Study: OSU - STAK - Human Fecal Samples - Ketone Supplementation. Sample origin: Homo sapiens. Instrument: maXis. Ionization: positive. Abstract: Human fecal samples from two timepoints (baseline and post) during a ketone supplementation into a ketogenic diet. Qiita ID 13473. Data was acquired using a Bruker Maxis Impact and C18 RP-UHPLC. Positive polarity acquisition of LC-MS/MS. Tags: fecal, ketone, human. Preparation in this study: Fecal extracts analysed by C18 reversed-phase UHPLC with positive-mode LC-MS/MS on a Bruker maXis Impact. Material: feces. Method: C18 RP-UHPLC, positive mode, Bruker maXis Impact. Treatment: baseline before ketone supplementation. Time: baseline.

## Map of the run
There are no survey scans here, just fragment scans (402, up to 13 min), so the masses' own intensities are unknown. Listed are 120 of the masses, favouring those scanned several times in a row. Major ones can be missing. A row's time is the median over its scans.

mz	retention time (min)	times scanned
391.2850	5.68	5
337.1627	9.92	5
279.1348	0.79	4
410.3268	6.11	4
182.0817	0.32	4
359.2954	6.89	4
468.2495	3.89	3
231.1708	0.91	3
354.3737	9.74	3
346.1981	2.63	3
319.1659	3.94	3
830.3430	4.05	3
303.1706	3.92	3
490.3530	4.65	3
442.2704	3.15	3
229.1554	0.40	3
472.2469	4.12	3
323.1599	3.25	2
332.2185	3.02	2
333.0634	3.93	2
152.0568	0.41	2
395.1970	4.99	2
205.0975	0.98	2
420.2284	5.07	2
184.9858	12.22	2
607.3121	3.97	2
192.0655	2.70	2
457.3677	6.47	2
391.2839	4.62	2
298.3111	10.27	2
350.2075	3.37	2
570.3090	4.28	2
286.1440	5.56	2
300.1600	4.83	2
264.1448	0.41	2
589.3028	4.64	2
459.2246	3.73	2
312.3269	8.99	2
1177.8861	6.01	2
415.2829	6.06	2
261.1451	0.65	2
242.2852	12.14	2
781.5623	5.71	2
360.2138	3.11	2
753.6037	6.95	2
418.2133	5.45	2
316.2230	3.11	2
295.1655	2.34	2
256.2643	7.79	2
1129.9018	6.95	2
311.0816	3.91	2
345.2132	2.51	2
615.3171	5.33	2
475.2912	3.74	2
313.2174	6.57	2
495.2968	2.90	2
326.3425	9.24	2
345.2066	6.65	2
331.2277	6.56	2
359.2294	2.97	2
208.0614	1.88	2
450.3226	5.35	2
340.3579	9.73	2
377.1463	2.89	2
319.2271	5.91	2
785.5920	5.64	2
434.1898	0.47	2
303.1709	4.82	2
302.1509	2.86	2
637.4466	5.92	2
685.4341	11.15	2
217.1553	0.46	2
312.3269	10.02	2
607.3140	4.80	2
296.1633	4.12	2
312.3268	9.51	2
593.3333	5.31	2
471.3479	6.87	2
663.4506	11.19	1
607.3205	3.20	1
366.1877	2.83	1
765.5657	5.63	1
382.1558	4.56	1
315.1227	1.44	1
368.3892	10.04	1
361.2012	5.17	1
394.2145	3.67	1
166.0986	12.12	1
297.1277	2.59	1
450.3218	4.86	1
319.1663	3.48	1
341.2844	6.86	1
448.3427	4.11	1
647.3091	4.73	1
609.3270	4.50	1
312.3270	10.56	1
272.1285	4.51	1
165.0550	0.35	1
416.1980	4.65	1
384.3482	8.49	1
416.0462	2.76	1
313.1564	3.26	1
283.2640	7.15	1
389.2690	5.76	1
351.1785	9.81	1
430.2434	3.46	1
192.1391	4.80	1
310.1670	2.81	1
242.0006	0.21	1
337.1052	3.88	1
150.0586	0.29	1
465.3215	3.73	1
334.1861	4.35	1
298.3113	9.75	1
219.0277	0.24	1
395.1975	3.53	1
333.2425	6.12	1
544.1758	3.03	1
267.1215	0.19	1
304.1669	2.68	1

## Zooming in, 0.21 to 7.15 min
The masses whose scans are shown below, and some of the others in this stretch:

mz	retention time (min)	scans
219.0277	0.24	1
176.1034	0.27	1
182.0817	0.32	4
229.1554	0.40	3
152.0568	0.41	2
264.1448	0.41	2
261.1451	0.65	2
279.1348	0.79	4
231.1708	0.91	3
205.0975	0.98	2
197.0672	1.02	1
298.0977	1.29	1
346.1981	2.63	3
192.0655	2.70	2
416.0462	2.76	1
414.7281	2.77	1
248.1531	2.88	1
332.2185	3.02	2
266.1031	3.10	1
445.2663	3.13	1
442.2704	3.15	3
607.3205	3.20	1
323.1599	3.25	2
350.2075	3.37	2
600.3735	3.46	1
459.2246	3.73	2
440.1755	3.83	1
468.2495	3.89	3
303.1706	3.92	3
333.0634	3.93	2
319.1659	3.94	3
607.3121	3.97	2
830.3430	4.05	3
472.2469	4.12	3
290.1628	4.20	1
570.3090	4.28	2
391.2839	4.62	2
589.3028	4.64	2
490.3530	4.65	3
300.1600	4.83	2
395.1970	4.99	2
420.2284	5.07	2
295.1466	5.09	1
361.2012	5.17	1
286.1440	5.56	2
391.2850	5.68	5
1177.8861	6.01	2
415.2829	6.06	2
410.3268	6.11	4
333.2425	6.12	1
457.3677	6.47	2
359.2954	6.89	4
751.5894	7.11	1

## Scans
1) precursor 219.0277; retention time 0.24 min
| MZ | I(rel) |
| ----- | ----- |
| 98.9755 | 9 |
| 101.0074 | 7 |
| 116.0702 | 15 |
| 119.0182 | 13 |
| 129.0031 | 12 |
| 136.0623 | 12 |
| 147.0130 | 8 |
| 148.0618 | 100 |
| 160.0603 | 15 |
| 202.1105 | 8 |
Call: Unknown.

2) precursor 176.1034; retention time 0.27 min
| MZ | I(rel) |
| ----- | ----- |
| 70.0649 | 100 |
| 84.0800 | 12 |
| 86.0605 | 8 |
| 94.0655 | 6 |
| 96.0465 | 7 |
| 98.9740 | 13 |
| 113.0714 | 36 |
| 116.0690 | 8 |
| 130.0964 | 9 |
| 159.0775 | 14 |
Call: Likely Citrulline, NC(=O)NCCCC(N)C(=O)O (C6H13N3O3, [M+H]+). This scan alone may not settle the call. (p = 0.80).
Ranked candidates for C6H13N3O3 [M+H]+:
Citrulline, NC(=O)NCCCC(N)C(=O)O, p=80%
not listed, p=20%
Peaks:
70.0649 C4H8N+
84.0800 C5H10N+
86.0605 C4H8NO+
113.0714 C5H9N2O+
130.0964 C5H12N3O+

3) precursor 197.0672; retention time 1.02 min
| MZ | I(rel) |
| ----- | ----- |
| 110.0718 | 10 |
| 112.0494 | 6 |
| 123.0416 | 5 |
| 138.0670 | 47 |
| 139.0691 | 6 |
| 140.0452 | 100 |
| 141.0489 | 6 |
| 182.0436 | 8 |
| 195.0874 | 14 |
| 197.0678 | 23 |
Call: Tentative composition C7H9N4O3+. The call may need more than this one scan. (p = 0.82).
Ranked candidates for C7H8N4O3 [M+H]+:
1,7-dimethyluric acid, Cn1c(=O)[nH]c2[nH]c(=O)n(C)c2c1=O, p=42%
not listed, p=58%
Peaks:
110.0718 C5H8N3+
138.0670 C6H8N3O+
140.0452 C5H6N3O2+
197.0678 C7H9N4O3+ precursor

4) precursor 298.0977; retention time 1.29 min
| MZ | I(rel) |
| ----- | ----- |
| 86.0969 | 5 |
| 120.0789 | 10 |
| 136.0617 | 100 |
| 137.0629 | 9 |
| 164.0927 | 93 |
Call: Tentative composition C11H16N5O3S+. (p = 0.59).
Peaks:
86.0969 C5H12N+
136.0617 C5H6N5+
164.0927 C7H10N5+

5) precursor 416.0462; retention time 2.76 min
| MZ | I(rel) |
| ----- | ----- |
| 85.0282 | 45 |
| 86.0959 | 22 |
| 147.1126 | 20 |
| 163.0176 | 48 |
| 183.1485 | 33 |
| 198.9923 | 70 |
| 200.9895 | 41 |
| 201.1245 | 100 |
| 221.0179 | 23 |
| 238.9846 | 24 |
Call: Low-mass fragments fit 147.1126 C6H15N2O2+, 86.0959 C5H12N+, 85.0282 C4H5O2+.

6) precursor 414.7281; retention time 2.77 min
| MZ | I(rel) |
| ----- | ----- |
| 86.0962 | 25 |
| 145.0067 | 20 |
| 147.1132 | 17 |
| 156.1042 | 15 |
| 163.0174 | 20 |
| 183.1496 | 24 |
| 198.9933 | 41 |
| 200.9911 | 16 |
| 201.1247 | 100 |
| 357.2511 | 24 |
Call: Low-mass fragments fit 86.0962 C5H12N+.

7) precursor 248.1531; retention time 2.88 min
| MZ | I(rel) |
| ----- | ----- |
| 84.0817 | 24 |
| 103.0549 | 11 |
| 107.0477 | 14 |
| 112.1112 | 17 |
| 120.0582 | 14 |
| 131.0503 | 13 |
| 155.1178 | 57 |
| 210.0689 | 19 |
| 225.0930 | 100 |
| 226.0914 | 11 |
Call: Low-mass fragments fit 155.1178 C8H15N2O+, 112.1112 C7H14N+.

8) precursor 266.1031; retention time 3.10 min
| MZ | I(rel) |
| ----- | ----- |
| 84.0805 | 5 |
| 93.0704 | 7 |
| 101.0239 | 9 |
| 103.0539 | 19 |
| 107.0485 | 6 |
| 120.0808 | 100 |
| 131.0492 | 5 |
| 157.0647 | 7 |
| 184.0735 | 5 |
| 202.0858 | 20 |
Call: [M+H]+ of C13H15NO5; best candidate, uncertain: N-succinyl-phenylalanine, O=C(O)CCC(=O)NC(Cc1ccccc1)C(=O)O. (p = 0.70). Likely class: Carboxylic acids and derivatives.
Ranked candidates for C13H15NO5 [M+H]+:
N-succinyl-phenylalanine, O=C(O)CCC(=O)NC(Cc1ccccc1)C(=O)O, p=70%
not listed, p=30%
Peaks:
84.0805 C5H10N+
93.0704 C7H9+
101.0239 C4H5O3+
103.0539 C8H7+
107.0485 C7H7O+
120.0808 C8H10N+
131.0492 C9H7O+
157.0647 C11H9O+
202.0858 C12H12NO2+

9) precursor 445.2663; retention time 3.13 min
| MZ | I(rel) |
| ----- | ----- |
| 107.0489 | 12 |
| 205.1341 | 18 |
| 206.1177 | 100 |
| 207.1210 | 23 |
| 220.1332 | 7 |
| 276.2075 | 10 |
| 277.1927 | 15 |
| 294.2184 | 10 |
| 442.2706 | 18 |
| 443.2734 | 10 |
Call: Likely formula C20H36N4O7 ([M+H]+, ion C20H37N4O7+). (p = 0.92). Likely class: Polypeptides. This scan alone may not settle the call.
Ranked candidates for C20H36N4O7 [M+H]+:
CC(C)CC(NC(=O)C(NC(=O)C(N)CC(=O)O)C(C)C)C(=O)NC(C(=O)O)C(C)C (in silico), p=15%
CCC(C)C(NC(=O)C(NC(=O)C(N)CC(=O)O)C(C)C)C(=O)NC(C(=O)O)C(C)C (in silico), p=4%
not listed, p=81%
Peaks:
107.0489 C7H7O+
205.1341 C12H17N2O+
206.1177 C12H16NO2+
220.1332 C13H18NO2+
276.2075 C16H26N3O+
294.2184 C16H28N3O2+

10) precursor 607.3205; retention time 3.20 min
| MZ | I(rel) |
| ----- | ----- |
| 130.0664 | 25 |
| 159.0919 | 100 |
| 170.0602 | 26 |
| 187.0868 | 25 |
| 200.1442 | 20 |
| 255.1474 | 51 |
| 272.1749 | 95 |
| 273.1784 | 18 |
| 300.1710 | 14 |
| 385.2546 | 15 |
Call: Low-mass fragments fit 159.0919 C10H11N2+.

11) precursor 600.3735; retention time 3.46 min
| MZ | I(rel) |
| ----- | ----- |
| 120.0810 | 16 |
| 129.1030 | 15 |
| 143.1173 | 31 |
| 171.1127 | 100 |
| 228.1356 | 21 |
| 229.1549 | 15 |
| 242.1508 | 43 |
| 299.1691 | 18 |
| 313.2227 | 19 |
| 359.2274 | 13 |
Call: Likely formula C27H49N7O8 ([M+H]+, ion C27H50N7O8+). (p = 0.88).
Peaks:
120.0810 C8H10N+
129.1030 C6H13N2O+
143.1173 C7H15N2O+
171.1127 C8H15N2O2+
229.1549 C11H21N2O3+
299.1691 C12H27O8+
313.2227 C15H29N4O3+

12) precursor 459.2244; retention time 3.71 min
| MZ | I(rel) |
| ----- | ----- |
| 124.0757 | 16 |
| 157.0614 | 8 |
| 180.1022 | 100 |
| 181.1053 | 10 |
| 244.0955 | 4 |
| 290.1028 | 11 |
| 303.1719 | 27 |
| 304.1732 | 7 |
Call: Low-mass fragments fit 124.0757 C7H10NO+. Candidate ion formulas, none certain: C23H31N4O6+, score 0.33.

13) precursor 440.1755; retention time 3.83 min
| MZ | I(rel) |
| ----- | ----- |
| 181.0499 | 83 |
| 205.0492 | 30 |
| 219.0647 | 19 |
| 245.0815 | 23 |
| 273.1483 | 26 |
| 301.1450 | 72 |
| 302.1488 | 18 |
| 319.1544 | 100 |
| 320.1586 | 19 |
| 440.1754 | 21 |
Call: Tentative composition C21H30NO7S+. (p = 0.69).
Peaks:
181.0499 C9H9O4+
205.0492 C11H9O4+
219.0647 C12H11O4+
245.0815 C14H13O4+
273.1483 C17H21O3+
301.1450 C15H25O4S+
319.1544 C18H23O5+
440.1754 C21H30NO7S+ precursor

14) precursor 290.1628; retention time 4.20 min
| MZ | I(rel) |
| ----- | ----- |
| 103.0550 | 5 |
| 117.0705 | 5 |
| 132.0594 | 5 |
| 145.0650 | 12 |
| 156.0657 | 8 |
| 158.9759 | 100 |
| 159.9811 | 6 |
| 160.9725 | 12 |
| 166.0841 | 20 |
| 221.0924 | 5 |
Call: Low-mass fragments fit 117.0705 C9H9+, 103.0550 C8H7+.

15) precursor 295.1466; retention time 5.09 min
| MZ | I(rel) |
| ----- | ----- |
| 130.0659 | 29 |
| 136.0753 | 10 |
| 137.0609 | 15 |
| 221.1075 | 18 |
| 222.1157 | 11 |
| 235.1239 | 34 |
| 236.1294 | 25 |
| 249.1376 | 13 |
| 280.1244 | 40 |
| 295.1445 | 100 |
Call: Ion formula C18H19N2O2+; adduct and structure open. (p = 0.99). Likely class: Indoles and derivatives.
Peaks:
130.0659 C9H8N+
136.0753 C8H10NO+
221.1075 C15H13N2+
222.1157 C15H14N2+•
235.1239 C16H15N2+
236.1294 C16H16N2+•
249.1376 C17H17N2+
295.1445 C18H19N2O2+ precursor

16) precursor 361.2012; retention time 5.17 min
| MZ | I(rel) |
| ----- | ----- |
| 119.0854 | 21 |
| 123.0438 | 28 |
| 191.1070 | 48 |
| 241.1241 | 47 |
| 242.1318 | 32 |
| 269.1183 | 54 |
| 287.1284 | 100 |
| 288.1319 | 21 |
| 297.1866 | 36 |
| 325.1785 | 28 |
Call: Precursor loses 2 H2O to 325.1785. Low-mass fragments fit 119.0854 C9H11+.

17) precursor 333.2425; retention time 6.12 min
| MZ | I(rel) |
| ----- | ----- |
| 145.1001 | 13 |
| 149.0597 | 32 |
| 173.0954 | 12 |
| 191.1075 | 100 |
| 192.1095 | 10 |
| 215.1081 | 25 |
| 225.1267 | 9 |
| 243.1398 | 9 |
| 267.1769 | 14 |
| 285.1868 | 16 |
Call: Tentative composition C21H33O3+. The call may need more than this one scan. (p = 0.64).
Peaks:
145.1001 C11H13+
149.0597 C9H9O2+
173.0954 C12H13O+
191.1075 C12H15O2+

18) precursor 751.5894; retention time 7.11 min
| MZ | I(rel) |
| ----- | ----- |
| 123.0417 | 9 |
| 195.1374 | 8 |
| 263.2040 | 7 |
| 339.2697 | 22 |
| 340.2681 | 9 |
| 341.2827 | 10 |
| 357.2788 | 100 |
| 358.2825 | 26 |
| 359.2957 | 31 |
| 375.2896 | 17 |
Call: Likely formula C48H78O6 ([M+H]+, ion C48H79O6+). (p = 0.80).
Ranked candidates for C48H78O6 [M+H]+:
CC(CCC(=O)O)C1CCC2C3CCC4CC(OC(=O)CCC(C)C5CCC6C7CC(O)C8CC(O)CCC8(C)C7CCC56C)CCC4(C)C3CCC12C, p=12%
CC(CCC(=O)OC1CCC2(C)C(CCC3C2CC(O)C2(C)C(C(C)CCC(=O)O)CCC32)C1)C1CCC2C3CCC4CC(O)CCC4(C)C3CCC12C, p=9%
CC(CCC(=O)O)C1CCC2C3CCC4CC(OC(=O)CCC(C)C5CCC6C7CCC8CC(O)CCC8(C)C7CC(O)C56C)CCC4(C)C3CCC12C, p=8%
CC(CCC(=O)OC1CCC2(C)C(C1)CC(O)C1C2CCC2(C)C(C(C)CCC(=O)O)CCC12)C1CCC2C3CCC4CC(O)CCC4(C)C3CCC12C (in silico), p=6%
CC(CCC(=O)O)C1CCC2C3CCC4CC(OC(=O)CCC(C)C5CCC6C7C(O)CC8CC(O)CCC8(C)C7CCC56C)CCC4(C)C3CCC12C, p=5%
not listed, p=60%
Peaks:
195.1374 C12H19O2+
339.2697 C24H35O+
341.2827 C24H37O+
357.2788 C24H37O2+
359.2957 C24H39O2+
375.2896 C24H39O3+

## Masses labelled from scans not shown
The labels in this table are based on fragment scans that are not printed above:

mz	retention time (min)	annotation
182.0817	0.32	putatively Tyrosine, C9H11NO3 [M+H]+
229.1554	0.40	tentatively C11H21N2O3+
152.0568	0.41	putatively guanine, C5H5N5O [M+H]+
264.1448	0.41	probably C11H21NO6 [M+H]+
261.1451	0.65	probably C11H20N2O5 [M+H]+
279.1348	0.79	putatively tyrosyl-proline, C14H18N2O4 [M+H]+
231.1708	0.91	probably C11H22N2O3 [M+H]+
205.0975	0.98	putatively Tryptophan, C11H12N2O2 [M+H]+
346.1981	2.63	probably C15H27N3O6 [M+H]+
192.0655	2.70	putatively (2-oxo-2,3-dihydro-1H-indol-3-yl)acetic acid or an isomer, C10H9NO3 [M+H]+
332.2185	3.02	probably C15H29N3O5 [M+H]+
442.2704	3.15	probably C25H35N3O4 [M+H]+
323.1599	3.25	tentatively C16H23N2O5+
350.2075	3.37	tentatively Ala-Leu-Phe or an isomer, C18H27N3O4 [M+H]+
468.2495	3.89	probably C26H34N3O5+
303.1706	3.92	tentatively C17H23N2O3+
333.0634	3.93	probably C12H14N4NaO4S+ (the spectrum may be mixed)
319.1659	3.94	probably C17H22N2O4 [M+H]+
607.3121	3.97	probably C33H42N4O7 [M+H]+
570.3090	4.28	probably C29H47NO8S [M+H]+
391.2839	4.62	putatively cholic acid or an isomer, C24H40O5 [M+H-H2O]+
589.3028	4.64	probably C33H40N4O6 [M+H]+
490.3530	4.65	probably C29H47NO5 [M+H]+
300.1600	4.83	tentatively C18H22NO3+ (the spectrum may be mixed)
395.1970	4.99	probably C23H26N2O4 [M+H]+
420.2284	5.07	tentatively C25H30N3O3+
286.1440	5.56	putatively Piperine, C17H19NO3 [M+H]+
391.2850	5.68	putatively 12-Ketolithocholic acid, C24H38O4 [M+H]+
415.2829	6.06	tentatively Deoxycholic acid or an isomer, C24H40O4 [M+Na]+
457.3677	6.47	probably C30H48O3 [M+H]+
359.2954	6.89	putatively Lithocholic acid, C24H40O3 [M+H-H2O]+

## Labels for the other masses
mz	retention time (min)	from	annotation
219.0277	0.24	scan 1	unknown
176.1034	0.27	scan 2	likely Citrulline, C6H13N3O3 [M+H]+
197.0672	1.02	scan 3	tentatively C7H9N4O3+
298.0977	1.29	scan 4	tentatively C11H16N5O3S+
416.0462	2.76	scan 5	unknown
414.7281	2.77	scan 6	unknown
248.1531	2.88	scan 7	unknown
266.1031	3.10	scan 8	tentatively N-succinyl-phenylalanine, C13H15NO5 [M+H]+
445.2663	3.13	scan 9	probably C20H36N4O7 [M+H]+
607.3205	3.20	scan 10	unknown
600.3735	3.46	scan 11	probably C27H49N7O8 [M+H]+
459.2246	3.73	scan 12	unknown
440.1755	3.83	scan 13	tentatively C21H30NO7S+
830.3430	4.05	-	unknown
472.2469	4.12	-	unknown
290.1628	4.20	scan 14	unknown
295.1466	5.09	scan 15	C18H19N2O2+
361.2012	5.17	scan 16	unknown
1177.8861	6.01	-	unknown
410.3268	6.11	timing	probably [M+NH4]+ of the molecule that gives 415.2829 (tentatively Deoxycholic acid or an isomer)
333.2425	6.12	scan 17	tentatively C21H33O3+
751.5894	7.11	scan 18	probably C48H78O6 [M+H]+

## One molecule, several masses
- At 6.06 min, 2 masses probably come from one molecule, tentatively Deoxycholic acid or an isomer (C24H40O4): 415.2829 [M+Na]+ and 410.3268 [M+NH4]+.